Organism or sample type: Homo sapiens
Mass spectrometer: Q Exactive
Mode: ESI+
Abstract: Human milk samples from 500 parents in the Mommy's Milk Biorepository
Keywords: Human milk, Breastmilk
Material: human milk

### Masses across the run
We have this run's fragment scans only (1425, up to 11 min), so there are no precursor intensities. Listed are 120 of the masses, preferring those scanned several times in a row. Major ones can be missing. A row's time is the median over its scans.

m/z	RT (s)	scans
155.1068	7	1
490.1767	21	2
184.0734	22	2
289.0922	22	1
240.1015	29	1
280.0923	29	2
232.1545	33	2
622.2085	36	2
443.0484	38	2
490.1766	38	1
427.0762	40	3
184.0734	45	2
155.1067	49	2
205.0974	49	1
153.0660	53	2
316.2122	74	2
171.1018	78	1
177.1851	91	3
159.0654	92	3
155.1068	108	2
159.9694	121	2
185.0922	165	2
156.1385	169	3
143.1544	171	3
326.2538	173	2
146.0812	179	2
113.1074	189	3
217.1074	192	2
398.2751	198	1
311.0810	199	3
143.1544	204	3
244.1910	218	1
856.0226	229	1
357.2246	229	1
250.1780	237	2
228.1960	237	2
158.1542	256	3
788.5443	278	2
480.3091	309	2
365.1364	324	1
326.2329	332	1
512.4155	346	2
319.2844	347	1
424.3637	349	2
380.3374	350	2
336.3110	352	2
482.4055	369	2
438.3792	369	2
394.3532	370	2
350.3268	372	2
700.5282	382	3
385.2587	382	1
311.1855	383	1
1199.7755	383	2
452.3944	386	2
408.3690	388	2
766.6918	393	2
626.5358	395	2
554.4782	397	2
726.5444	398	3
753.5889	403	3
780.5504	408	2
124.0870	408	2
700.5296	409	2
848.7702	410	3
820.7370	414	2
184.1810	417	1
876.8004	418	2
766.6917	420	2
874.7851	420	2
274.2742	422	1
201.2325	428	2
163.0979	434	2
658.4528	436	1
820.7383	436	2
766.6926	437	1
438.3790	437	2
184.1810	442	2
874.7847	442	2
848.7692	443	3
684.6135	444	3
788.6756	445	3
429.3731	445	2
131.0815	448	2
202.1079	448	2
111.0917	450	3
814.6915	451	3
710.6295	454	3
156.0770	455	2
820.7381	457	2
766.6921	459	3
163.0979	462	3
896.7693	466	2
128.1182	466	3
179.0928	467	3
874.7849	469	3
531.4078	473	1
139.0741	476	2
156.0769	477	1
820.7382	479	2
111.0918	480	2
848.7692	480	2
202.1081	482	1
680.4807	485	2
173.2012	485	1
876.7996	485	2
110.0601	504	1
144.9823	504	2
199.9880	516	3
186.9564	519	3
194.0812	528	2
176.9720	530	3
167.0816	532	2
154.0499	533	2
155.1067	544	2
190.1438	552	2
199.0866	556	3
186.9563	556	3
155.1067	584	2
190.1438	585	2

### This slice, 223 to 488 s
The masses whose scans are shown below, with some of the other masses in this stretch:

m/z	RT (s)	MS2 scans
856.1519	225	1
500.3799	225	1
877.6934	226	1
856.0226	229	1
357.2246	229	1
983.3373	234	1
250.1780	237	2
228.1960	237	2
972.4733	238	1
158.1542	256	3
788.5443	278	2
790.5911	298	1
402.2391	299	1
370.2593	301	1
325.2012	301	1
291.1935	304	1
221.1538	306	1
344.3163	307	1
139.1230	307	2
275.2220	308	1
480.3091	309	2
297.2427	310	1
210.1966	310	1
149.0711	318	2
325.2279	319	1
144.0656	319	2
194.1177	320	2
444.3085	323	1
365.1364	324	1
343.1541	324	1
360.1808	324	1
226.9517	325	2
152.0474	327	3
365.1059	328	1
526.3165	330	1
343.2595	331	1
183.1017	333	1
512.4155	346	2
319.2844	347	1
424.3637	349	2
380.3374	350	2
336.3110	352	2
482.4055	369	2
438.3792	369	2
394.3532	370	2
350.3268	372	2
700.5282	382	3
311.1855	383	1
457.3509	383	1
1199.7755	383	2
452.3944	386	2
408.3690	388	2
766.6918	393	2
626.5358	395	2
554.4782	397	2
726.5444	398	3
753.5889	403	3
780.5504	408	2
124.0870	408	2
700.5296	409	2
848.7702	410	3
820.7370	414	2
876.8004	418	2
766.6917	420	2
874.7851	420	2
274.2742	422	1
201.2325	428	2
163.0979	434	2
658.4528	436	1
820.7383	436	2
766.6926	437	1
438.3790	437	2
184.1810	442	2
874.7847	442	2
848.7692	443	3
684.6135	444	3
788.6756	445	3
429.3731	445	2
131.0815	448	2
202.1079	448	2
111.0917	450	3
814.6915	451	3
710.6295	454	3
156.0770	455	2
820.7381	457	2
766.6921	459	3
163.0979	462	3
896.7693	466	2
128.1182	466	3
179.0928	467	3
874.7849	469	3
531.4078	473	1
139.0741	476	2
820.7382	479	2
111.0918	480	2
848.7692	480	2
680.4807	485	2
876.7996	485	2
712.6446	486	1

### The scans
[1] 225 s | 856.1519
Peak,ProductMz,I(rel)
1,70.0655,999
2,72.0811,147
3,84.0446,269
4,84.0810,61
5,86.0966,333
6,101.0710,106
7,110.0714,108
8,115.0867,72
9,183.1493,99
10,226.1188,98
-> Fragments with one fitting formula: 115.0867 C5H11N2O+, 110.0714 C5H8N3+, 101.0710 C4H9N2O+, 86.0966 C5H12N+, 84.0810 C5H10N+, 84.0446 C4H6NO+, 72.0811 C4H10N+, 70.0655 C4H8N+.

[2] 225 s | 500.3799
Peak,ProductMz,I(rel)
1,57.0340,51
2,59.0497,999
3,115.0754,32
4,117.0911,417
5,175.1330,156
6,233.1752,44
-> Likely PPG (8), CC(O)COC(C)COC(C)COC(C)COC(C)COC(C)COC(C)COC(C)CO (C24H50O9, [M+NH4]+). Class: Organooxygen compounds.
Peak formulas, by exact mass: m/z 233.1752 C12H25O4+ | m/z 175.1330 C9H19O3+ | m/z 117.0911 C6H13O2+ | m/z 59.0497 C3H7O+ | m/z 57.0340 C3H5O+
Structure candidates for C24H50O9 [M+NH4]+, most likely first: 72% PPG (8), CC(O)COC(C)COC(C)COC(C)COC(C)COC(C)COC(C)COC(C)CO | 6% CC(O)COC(C)COC(C)COC(C)COCC(C)OCC(C)OCC(C)OCC(C)O | 22% other

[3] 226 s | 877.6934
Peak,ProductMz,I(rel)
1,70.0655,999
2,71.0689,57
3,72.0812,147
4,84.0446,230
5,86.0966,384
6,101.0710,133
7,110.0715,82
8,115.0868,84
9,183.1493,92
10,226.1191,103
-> Fragments with one fitting formula: 115.0868 C5H11N2O+, 110.0715 C5H8N3+, 101.0710 C4H9N2O+, 86.0966 C5H12N+, 84.0446 C4H6NO+, 72.0812 C4H10N+, 70.0655 C4H8N+.

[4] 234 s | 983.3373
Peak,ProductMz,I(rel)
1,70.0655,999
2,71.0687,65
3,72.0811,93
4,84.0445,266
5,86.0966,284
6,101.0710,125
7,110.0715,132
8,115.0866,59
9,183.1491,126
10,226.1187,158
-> Fragments with one fitting formula: 115.0866 C5H11N2O+, 110.0715 C5H8N3+, 101.0710 C4H9N2O+, 86.0966 C5H12N+, 84.0445 C4H6NO+, 72.0811 C4H10N+, 70.0655 C4H8N+.

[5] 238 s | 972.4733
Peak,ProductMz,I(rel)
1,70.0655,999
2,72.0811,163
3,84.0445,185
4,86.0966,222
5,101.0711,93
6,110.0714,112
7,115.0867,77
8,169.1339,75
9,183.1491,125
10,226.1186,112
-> Fragments with one fitting formula: 169.1339 C9H17N2O+, 115.0867 C5H11N2O+, 110.0714 C5H8N3+, 101.0711 C4H9N2O+, 86.0966 C5H12N+, 84.0445 C4H6NO+, 72.0811 C4H10N+, 70.0655 C4H8N+.

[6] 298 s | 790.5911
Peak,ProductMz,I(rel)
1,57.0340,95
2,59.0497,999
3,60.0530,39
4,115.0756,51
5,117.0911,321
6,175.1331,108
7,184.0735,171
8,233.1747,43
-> Likely CC(O)COC(C)COC(C)COC(C)COC(C)COC(C)COC(C)COC(C)COC(C)COC(C)COC(C)COC(C)COC(C)CO (C39H80O14, [M+NH4]+).
Peak formulas, by exact mass: m/z 233.1747 C12H25O4+ | m/z 175.1331 C9H19O3+ | m/z 117.0911 C6H13O2+ | m/z 115.0756 C6H11O2+ | m/z 59.0497 C3H7O+ | m/z 57.0340 C3H5O+
Structure candidates for C39H80O14 [M+NH4]+, most likely first: 75% CC(O)COC(C)COC(C)COC(C)COC(C)COC(C)COC(C)COC(C)COC(C)COC(C)COC(C)COC(C)COC(C)CO | 25% other

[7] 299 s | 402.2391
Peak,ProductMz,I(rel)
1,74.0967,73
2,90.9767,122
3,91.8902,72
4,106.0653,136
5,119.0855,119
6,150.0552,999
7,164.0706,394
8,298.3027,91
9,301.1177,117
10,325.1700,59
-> Best ion formula, uncertain: C22H32N3O4+. A better scan would help confirm this.
Peak formulas, by exact mass: m/z 301.1177 C16H17N2O4+ loss of C6H15N | m/z 164.0706 C9H10NO2+ | m/z 150.0552 C8H8NO2+ | m/z 119.0855 C9H11+ | m/z 106.0653 C7H8N+ | m/z 74.0967 C4H12N+

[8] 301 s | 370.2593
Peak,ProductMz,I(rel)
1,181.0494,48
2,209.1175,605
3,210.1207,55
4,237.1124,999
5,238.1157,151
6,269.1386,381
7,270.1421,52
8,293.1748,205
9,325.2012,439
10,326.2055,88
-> Best ion formula, uncertain: C20H36NO5+.
Peak formulas, by exact mass: m/z 325.2012 C18H29O5+ loss of C2H7N | m/z 293.1748 C17H25O4+ | m/z 269.1386 C14H21O5+ loss of C6H15N | m/z 209.1175 C12H17O3+ loss of C8H19NO2 | m/z 181.0494 C9H9O4+

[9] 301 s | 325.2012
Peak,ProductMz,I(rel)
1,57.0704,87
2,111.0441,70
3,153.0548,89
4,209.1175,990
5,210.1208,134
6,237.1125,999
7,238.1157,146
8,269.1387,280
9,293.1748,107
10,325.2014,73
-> Likely formula C18H28O5 ([M+H]+, ion C18H29O5+).
Peak formulas, by exact mass: m/z 325.2014 C18H29O5+ precursor | m/z 293.1748 C17H25O4+ loss of CH4O | m/z 269.1387 C14H21O5+ loss of C4H8 | m/z 237.1125 C13H17O4+ loss of C5H12O | m/z 209.1175 C12H17O3+ loss of C6H12O2 | m/z 153.0548 C8H9O3+ loss of C10H20O2 | m/z 111.0441 C6H7O2+ | m/z 57.0704 C4H9+

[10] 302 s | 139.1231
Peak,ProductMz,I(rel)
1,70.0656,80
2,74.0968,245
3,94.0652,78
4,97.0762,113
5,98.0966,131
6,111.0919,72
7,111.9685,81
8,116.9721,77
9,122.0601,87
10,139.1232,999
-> Best ion formula, uncertain: C8H15N2+.
Peak formulas, by exact mass: m/z 139.1232 C8H15N2+ precursor | m/z 111.0919 C6H11N2+ loss of C2H4 | m/z 98.0966 C6H12N+ loss of C2H3N | m/z 97.0762 C5H9N2+ loss of C3H6 | m/z 94.0652 C6H8N+ loss of C2H7N | m/z 74.0968 C4H12N+ loss of C4H3N | m/z 70.0656 C4H8N+ loss of C4H7N

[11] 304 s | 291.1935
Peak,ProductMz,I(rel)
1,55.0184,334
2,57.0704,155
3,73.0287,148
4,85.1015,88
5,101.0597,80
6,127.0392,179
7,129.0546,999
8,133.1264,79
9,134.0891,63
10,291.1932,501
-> Likely formula C16H28O3 ([M+Na]+, ion C16H28NaO3+). Another ion of the same compound would help confirm this.
Peak formulas, by exact mass: m/z 291.1932 C16H28NaO3+ precursor | m/z 129.0546 C6H9O3+ loss of C10H19Na | m/z 127.0392 C6H7O3+ loss of C10H21Na | m/z 101.0597 C5H9O2+ loss of C11H19NaO | m/z 85.1015 C6H13+ | m/z 73.0287 C3H5O2+ | m/z 57.0704 C4H9+ | m/z 55.0184 C3H3O+

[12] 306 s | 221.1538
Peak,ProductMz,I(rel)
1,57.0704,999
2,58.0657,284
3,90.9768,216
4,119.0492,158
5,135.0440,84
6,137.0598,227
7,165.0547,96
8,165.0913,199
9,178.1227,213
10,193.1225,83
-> Likely 2,6-Di-tert-butyl-1,4-benzoquinone, CC(C)(C)C1=CC(=O)C=C(C(C)(C)C)C1=O (C14H20O2, [M+H]+).
Peak formulas, by exact mass: m/z 193.1225 C12H17O2+ loss of C2H4 | m/z 165.0913 C10H13O2+ (piece *C1=CC(=O)C=C(C(C)(C)C)C1=O) | m/z 137.0598 C8H9O2+ loss of C6H12 | m/z 135.0440 C8H7O2+ loss of C6H14 | m/z 119.0492 C8H7O+ loss of C6H14O | m/z 57.0704 C4H9+ (piece *C(C)(C)C)
Structure candidates for C14H20O2 [M+H]+, most likely first: 82% 2,6-Di-tert-butyl-1,4-benzoquinone, CC(C)(C)C1=CC(=O)C=C(C(C)(C)C)C1=O | 7% CC(C)(C)C1=CC(=O)C(C(C)(C)C)=CC1=O | 11% other

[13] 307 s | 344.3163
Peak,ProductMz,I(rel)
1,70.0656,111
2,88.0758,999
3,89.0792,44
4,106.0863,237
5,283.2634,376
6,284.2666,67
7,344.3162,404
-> [M+H]+ of C20H41NO3; a weak lead is N,N-bis(2-hydroxyethyl)hexadecanamide, CCCCCCCCCCCCCCCC(=O)N(CCO)CCO or something close to it. Class: Fatty Acyls.
Peak formulas, by exact mass: m/z 344.3162 C20H42NO3+ precursor | m/z 283.2634 C18H35O2+ loss of C2H7NO | m/z 106.0863 C4H12NO2+ | m/z 88.0758 C4H10NO+ | m/z 70.0656 C4H8N+

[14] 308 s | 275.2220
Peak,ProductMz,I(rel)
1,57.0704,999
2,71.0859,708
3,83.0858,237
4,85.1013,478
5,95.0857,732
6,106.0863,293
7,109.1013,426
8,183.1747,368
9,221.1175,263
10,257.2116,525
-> Mass differences fit H2O to 257.2116. Fragments with one fitting formula: 85.1013 C6H13+, 83.0858 C6H11+, 71.0859 C5H11+.

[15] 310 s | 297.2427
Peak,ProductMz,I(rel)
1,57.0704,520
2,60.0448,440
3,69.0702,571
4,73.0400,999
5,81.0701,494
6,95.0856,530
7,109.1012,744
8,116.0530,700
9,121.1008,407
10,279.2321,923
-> Composition C18H33O3+; not identified further.
Peak formulas, by exact mass: m/z 279.2321 C18H31O2+ loss of H2O | m/z 121.1008 C9H13+ loss of C9H20O3 | m/z 109.1012 C8H13+ loss of C10H20O3 | m/z 95.0856 C7H11+ | m/z 81.0701 C6H9+ | m/z 69.0702 C5H9+ | m/z 57.0704 C4H9+

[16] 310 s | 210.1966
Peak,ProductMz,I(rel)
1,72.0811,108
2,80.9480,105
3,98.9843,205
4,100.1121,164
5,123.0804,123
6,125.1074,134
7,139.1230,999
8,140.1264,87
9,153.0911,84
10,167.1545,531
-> Best ion formula, uncertain: C12H24N3+.
Peak formulas, by exact mass: m/z 167.1545 C10H19N2+ loss of C2H5N | m/z 139.1230 C8H15N2+ loss of C4H9N | m/z 125.1074 C7H13N2+ loss of C5H11N | m/z 100.1121 C6H14N+ loss of C6H10N2 | m/z 72.0811 C4H10N+ loss of C8H14N2

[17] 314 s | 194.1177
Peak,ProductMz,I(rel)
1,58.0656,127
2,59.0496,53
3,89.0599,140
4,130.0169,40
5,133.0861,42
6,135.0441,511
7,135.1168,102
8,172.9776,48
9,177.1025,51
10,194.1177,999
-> Composition C11H16NO2+; not identified further. A better scan would help confirm this.
Peak formulas, by exact mass: m/z 194.1177 C11H16NO2+ precursor | m/z 135.1168 C10H15+ loss of CHNO2 | m/z 135.0441 C8H7O2+ loss of C3H9N | m/z 59.0496 C3H7O+ loss of C8H9NO | m/z 58.0656 C3H8N+ loss of C8H8O2
Structure candidates for C11H16NO2 [M]+, most likely first: 14% (4-carboxyphenyl)methyl-trimethylazanium, C[N+](C)(C)Cc1ccc(C(=O)O)cc1 | 86% other

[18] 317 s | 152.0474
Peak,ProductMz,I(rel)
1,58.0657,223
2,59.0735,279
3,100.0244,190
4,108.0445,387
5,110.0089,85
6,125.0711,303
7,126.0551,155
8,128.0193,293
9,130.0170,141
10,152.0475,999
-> Best ion formula, uncertain: C6H11KNO+. Another ion of the same compound would help confirm this.

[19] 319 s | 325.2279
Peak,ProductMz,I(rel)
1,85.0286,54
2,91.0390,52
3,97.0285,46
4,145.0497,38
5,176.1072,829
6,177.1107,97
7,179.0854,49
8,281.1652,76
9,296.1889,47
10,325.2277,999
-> Composition C21H29N2O+; not identified further. Class: Benzene and substituted derivatives. A better scan would help confirm this.
Peak formulas, by exact mass: m/z 325.2277 C21H29N2O+ precursor | m/z 281.1652 C18H21N2O+ loss of C3H8 | m/z 179.0854 C14H11+ loss of C7H18N2O | m/z 176.1072 C11H14NO+ loss of C10H15N

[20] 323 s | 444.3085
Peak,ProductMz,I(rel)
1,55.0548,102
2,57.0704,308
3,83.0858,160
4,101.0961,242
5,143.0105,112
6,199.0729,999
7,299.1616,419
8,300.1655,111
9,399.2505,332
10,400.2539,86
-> Likely formula C20H43O7P ([M+NH4]+, ion C20H47NO7P+).
Peak formulas, by exact mass: m/z 399.2505 C18H40O7P+ loss of C2H7N | m/z 299.1616 C12H28O6P+ loss of C8H19NO | m/z 199.0729 C6H16O5P+ | m/z 143.0105 C2H8O5P+ | m/z 101.0961 C6H13O+ | m/z 83.0858 C6H11+ | m/z 57.0704 C4H9+ | m/z 55.0548 C4H7+

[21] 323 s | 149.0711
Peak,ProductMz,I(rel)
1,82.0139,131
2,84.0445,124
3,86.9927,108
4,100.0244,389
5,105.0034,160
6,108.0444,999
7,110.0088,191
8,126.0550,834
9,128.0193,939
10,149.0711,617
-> Best ion formula, uncertain: C8H9N2O+. Some main peaks are unassigned, so the spectrum may be mixed.

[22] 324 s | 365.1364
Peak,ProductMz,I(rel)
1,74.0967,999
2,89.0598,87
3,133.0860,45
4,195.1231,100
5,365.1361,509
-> Composition C20H22NaO5+; not identified further. Another ion of the same compound would help confirm this.

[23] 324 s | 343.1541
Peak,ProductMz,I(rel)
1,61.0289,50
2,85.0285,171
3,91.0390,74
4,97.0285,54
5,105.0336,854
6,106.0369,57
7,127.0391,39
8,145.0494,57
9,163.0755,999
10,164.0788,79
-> [M+H]+ of C20H22O5; probably Di(propylene glycol) dibenzoate, CC(COCC(C)OC(=O)c1ccccc1)OC(=O)c1ccccc1 or a near isomer. Class: Benzene and substituted derivatives.
Peak formulas, by exact mass: m/z 163.0755 C10H11O2+ loss of C10H12O3 | m/z 145.0494 C6H9O4+ loss of C14H14O | m/z 105.0336 C7H5O+ | m/z 97.0285 C5H5O2+ | m/z 91.0390 C3H7O3+ | m/z 85.0285 C4H5O2+ | m/z 61.0289 C2H5O2+
Structure candidates for C20H22O5 [M+H]+, most likely first: 43% Di(propylene glycol) dibenzoate, CC(COCC(C)OC(=O)c1ccccc1)OC(=O)c1ccccc1 | 18% 2-(2-benzoyloxypropoxy)propyl benzoate, CC(COC(=O)c1ccccc1)OCC(C)OC(=O)c1ccccc1 | 6% 2-(1-benzoyloxypropan-2-yloxy)propyl benzoate, CC(COC(=O)c1ccccc1)OC(C)COC(=O)c1ccccc1 | 5% 3-(3-benzoyloxypropoxy)propyl benzoate, O=C(OCCCOCCCOC(=O)c1ccccc1)c1ccccc1 | 28% other

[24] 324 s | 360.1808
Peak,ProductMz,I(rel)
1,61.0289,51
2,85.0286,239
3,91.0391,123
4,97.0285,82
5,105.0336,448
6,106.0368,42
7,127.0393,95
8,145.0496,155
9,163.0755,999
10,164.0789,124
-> Appears at about the same time as scan 23, and together they fit one molecule, C20H22O5, as [M+H]+ there and [M+NH4]+ here. [M+NH4]+ of C20H22O5; a weak lead is Di(propylene glycol) dibenzoate, CC(COCC(C)OC(=O)c1ccccc1)OC(=O)c1ccccc1 or something close to it.
Peak formulas, by exact mass: m/z 163.0755 C10H11O2+ loss of C10H15NO3 | m/z 145.0496 C6H9O4+ | m/z 127.0393 C6H7O3+ | m/z 105.0336 C7H5O+ | m/z 97.0285 C5H5O2+ | m/z 91.0391 C3H7O3+ | m/z 85.0286 C4H5O2+ | m/z 61.0289 C2H5O2+
Structure candidates for C20H22O5 [M+NH4]+, most likely first: 32% Di(propylene glycol) dibenzoate, CC(COCC(C)OC(=O)c1ccccc1)OC(=O)c1ccccc1 | 17% 2-(2-benzoyloxypropoxy)propyl benzoate, CC(COC(=O)c1ccccc1)OCC(C)OC(=O)c1ccccc1 | 9% 2-(1-benzoyloxypropan-2-yloxy)propyl benzoate, CC(COC(=O)c1ccccc1)OC(C)COC(=O)c1ccccc1 | 5% 3-(3-benzoyloxypropoxy)propyl benzoate, O=C(OCCCOCCCOC(=O)c1ccccc1)c1ccccc1 | 37% other

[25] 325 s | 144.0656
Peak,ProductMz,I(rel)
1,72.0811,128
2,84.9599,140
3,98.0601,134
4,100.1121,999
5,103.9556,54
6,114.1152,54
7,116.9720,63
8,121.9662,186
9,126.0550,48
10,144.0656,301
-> Composition C6H10NO3+; not identified further. Another ion of the same compound would help confirm this. Some main peaks are unassigned, so the spectrum may be mixed.

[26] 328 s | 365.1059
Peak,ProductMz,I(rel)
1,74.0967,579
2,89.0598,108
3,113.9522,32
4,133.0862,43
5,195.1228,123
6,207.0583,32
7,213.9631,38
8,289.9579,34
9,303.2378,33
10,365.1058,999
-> Best ion formula, uncertain: C12H22NaO11+. A better scan would help confirm this.

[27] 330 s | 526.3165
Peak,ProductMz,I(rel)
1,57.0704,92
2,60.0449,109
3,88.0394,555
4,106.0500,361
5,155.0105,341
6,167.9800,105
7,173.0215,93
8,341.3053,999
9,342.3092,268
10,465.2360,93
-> A weak lead: LPS 18:0, C24H48NO9P, [M+H]+.
Peak formulas, by exact mass: m/z 341.3053 C21H41O3+ loss of C3H8NO6P | m/z 173.0215 C3H10O6P+ | m/z 155.0105 C3H8O5P+ | m/z 106.0500 C3H8NO3+ | m/z 88.0394 C3H6NO2+ | m/z 60.0449 C2H6NO+ | m/z 57.0704 C4H9+

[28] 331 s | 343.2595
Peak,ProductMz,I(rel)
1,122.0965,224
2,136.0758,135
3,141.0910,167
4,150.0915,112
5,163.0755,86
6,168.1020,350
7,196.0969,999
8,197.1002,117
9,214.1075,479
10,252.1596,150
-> Likely formula C18H31NO4 ([M+NH4]+, ion C18H35N2O4+).
Peak formulas, by exact mass: m/z 214.1075 C10H16NO4+ loss of C8H19N | m/z 168.1020 C9H14NO2+ loss of C9H21NO2 | m/z 163.0755 C10H11O2+ | m/z 150.0915 C9H12NO+ | m/z 141.0910 C8H13O2+ | m/z 136.0758 C8H10NO+ | m/z 122.0965 C8H12N+

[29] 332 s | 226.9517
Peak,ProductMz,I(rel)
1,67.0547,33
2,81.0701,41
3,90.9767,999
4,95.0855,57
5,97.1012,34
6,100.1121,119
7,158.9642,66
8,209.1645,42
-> Likely salt cluster ion.

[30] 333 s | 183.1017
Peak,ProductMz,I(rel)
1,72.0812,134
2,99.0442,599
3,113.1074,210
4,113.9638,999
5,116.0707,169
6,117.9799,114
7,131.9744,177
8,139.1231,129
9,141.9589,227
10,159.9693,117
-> Likely inorganic or metal-containing ion. A better scan would help confirm this.

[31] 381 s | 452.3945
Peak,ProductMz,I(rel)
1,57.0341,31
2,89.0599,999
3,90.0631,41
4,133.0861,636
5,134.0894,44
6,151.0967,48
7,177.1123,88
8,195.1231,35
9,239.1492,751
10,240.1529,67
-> [M+NH4]+ of C24H50O6; probably CCCCCCCCCCCCCCOCCOCCOCCOCCOCCO or a near isomer. Class: Organooxygen compounds.
Peak formulas, by exact mass: m/z 239.1492 C10H23O6+ | m/z 151.0967 C6H15O4+

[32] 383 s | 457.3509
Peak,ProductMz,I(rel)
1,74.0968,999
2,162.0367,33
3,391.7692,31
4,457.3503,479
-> Appears at about the same time as scan 31, and the two masses fit one molecule, C24H50O6, as [M+NH4]+ there and [M+Na]+ here. That would make the ion C24H50NaO6+.

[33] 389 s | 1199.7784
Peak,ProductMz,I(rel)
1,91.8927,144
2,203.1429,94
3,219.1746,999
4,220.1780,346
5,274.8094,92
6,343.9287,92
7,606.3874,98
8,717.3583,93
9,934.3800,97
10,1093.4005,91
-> Likely Antioxidant 1010, CC(C)(C)c1cc(CCC(=O)OCC(COC(=O)CCc2cc(C(C)(C)C)c(O)c(C(C)(C)C)c2)(COC(=O)CCc2cc(C(C)(C)C)c(O)c(C(C)(C)C)c2)COC(=O)CCc2cc(C(C)(C)C)c(O)c(C(C)(C)C)c2)cc(C(C)(C)C)c1O (C73H108O12, [M+Na]+). A better scan would help confirm this.
Peak formulas, by exact mass: m/z 219.1746 C15H23O+ (piece *Cc1cc(C(C)(C)C)c(O)c(C(C)(C)C)c1) | m/z 203.1429 C14H19O+
Structure candidates for C73H108O12 [M+Na]+, most likely first: 88% Antioxidant 1010, CC(C)(C)c1cc(CCC(=O)OCC(COC(=O)CCc2cc(C(C)(C)C)c(O)c(C(C)(C)C)c2)(COC(=O)CCc2cc(C(C)(C)C)c(O)c(C(C)(C)C)c2)COC(=O)CCc2cc(C(C)(C)C)c(O)c(C(C)(C)C)c2)cc(C(C)(C)C)c1O | 12% other

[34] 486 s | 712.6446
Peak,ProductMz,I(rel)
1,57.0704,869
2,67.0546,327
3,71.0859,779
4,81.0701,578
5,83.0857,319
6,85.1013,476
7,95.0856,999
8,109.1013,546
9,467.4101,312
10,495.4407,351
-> Level 3: TG 40:0 | C43H82O6 | [M+NH4]+.
Peak formulas, by exact mass: m/z 495.4407 C31H59O4+ | m/z 467.4101 C29H55O4+ | m/z 109.1013 C8H13+ | m/z 95.0856 C7H11+ | m/z 85.1013 C6H13+ | m/z 83.0857 C6H11+ | m/z 81.0701 C6H9+ | m/z 71.0859 C5H11+ | m/z 67.0546 C5H7+ | m/z 57.0704 C4H9+

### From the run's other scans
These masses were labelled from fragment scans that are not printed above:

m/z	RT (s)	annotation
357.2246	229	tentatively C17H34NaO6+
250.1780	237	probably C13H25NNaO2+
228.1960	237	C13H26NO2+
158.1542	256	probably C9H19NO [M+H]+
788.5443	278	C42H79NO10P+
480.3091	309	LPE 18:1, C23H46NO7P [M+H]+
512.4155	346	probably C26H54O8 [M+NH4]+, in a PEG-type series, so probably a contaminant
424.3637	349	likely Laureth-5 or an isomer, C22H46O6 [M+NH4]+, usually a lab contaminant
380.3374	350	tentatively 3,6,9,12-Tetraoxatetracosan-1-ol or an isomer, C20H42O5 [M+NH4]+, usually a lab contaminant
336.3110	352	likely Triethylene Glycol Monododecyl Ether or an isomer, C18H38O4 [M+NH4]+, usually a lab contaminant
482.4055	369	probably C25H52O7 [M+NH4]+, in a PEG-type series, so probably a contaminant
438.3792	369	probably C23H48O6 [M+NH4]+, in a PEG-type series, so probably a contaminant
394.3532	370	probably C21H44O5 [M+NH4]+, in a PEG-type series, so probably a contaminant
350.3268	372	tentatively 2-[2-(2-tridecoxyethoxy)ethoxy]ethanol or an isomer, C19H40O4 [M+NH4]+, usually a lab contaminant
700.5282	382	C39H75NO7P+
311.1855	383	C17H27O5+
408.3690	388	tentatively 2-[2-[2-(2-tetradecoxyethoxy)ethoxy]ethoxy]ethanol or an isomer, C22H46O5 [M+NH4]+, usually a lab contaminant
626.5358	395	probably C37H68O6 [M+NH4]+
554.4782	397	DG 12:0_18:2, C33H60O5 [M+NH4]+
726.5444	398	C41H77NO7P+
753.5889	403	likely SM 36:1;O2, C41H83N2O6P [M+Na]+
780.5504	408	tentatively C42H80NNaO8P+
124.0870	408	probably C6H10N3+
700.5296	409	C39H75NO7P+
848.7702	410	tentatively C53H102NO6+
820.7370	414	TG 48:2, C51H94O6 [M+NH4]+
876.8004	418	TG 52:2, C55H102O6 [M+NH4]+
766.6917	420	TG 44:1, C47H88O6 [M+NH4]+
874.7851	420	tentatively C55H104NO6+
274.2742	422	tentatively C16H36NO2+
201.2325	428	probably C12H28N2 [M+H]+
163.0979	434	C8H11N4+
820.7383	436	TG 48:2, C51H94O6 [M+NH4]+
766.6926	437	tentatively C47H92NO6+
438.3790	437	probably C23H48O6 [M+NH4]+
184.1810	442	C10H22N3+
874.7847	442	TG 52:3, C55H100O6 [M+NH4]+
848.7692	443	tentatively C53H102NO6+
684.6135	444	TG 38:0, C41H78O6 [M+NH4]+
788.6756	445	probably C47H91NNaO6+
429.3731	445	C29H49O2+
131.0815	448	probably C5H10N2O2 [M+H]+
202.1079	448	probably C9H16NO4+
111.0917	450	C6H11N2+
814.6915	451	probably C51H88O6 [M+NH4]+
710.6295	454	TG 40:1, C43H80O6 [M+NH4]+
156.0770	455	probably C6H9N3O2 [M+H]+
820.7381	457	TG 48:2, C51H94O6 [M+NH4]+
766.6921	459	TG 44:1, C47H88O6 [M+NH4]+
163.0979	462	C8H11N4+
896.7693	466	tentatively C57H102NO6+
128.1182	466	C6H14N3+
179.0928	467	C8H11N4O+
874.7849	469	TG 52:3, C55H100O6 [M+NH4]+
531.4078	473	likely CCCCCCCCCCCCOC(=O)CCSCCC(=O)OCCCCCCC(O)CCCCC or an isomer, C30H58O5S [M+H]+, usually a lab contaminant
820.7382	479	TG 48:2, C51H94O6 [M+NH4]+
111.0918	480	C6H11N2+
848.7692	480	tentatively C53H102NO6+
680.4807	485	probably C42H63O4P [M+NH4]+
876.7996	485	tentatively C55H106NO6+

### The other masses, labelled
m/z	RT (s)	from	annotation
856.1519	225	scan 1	no label
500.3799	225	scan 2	likely PPG (8), C24H50O9 [M+NH4]+, usually a lab contaminant
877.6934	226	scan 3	no label
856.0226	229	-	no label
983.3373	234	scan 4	no label
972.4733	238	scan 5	no label
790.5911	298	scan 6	likely CC(O)COC(C)COC(C)COC(C)COC(C)COC(C)COC(C)COC(C)COC(C)COC(C)COC(C)COC(C)COC(C)CO, C39H80O14 [M+NH4]+, usually a lab contaminant
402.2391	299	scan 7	tentatively C22H32N3O4+
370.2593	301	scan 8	tentatively C20H36NO5+
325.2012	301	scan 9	probably C18H28O5 [M+H]+
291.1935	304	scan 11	probably C16H28O3 [M+Na]+
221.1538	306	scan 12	likely 2,6-Di-tert-butyl-1,4-benzoquinone, C14H20O2 [M+H]+, usually a lab contaminant
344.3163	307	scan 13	tentatively N,N-bis(2-hydroxyethyl)hexadecanamide or an isomer, C20H41NO3 [M+H]+, usually a lab contaminant
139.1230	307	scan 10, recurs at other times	tentatively C8H15N2+ (perhaps background, or a peak's tail)
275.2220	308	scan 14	no label
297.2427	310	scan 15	C18H33O3+
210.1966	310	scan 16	tentatively C12H24N3+
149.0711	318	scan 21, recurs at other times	tentatively C8H9N2O+ (the spectrum may be mixed) (perhaps background, or a peak's tail)
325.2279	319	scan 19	probably C21H29N2O+
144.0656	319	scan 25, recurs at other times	probably C6H10NO3+ (the spectrum may be mixed) (perhaps background, or a peak's tail)
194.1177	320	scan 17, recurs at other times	probably C11H16NO2+ (perhaps background, or a peak's tail)
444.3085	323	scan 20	probably C20H43O7P [M+NH4]+
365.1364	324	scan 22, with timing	probably [M+Na]+ of the molecule that gives 343.1541 (likely Di(propylene glycol) dibenzoate or an isomer), usually a lab contaminant
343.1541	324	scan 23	likely Di(propylene glycol) dibenzoate or an isomer, C20H22O5 [M+H]+, usually a lab contaminant
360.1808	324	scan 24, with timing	probably [M+NH4]+ of the molecule that gives 343.1541 (likely Di(propylene glycol) dibenzoate or an isomer), usually a lab contaminant
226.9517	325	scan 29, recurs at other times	probably a salt cluster ion (perhaps background, or a peak's tail)
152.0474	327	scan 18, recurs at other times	tentatively C6H11KNO+ (perhaps background, or a peak's tail)
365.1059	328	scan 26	tentatively C12H22NaO11+
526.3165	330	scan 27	tentatively LPS 18:0, C24H48NO9P [M+H]+
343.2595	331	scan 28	probably C18H31NO4 [M+NH4]+
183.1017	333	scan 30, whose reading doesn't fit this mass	no label
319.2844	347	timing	probably [M+H]+ of the molecule that gives 336.3110 (likely Triethylene Glycol Monododecyl Ether or an isomer), usually a lab contaminant
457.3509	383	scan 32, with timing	probably [M+Na]+ of the molecule that gives 452.3944 (likely CCCCCCCCCCCCCCOCCOCCOCCOCCOCCO or an isomer), usually a lab contaminant
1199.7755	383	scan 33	likely Antioxidant 1010, C73H108O12 [M+Na]+, usually a lab contaminant
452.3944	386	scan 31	likely CCCCCCCCCCCCCCOCCOCCOCCOCCOCCO or an isomer, C24H50O6 [M+NH4]+, usually a lab contaminant
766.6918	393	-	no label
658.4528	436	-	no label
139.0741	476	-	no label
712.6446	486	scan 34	TG 40:0, C43H82O6 [M+NH4]+

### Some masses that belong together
- At 324 s, 3 masses probably come from one molecule, likely Di(propylene glycol) dibenzoate or an isomer (C20H22O5), usually a lab contaminant: 343.1541 [M+H]+, 365.1364 [M+Na]+ and 360.1808 [M+NH4]+.
- At 352 s, 2 masses probably come from one molecule, likely Triethylene Glycol Monododecyl Ether or an isomer (C18H38O4), usually a lab contaminant: 336.3110 [M+NH4]+ and 319.2844 [M+H]+.
- At 386 s, 2 masses probably come from one molecule, likely CCCCCCCCCCCCCCOCCOCCOCCOCCOCCO or an isomer (C24H50O6), usually a lab contaminant: 452.3944 [M+NH4]+ and 457.3509 [M+Na]+.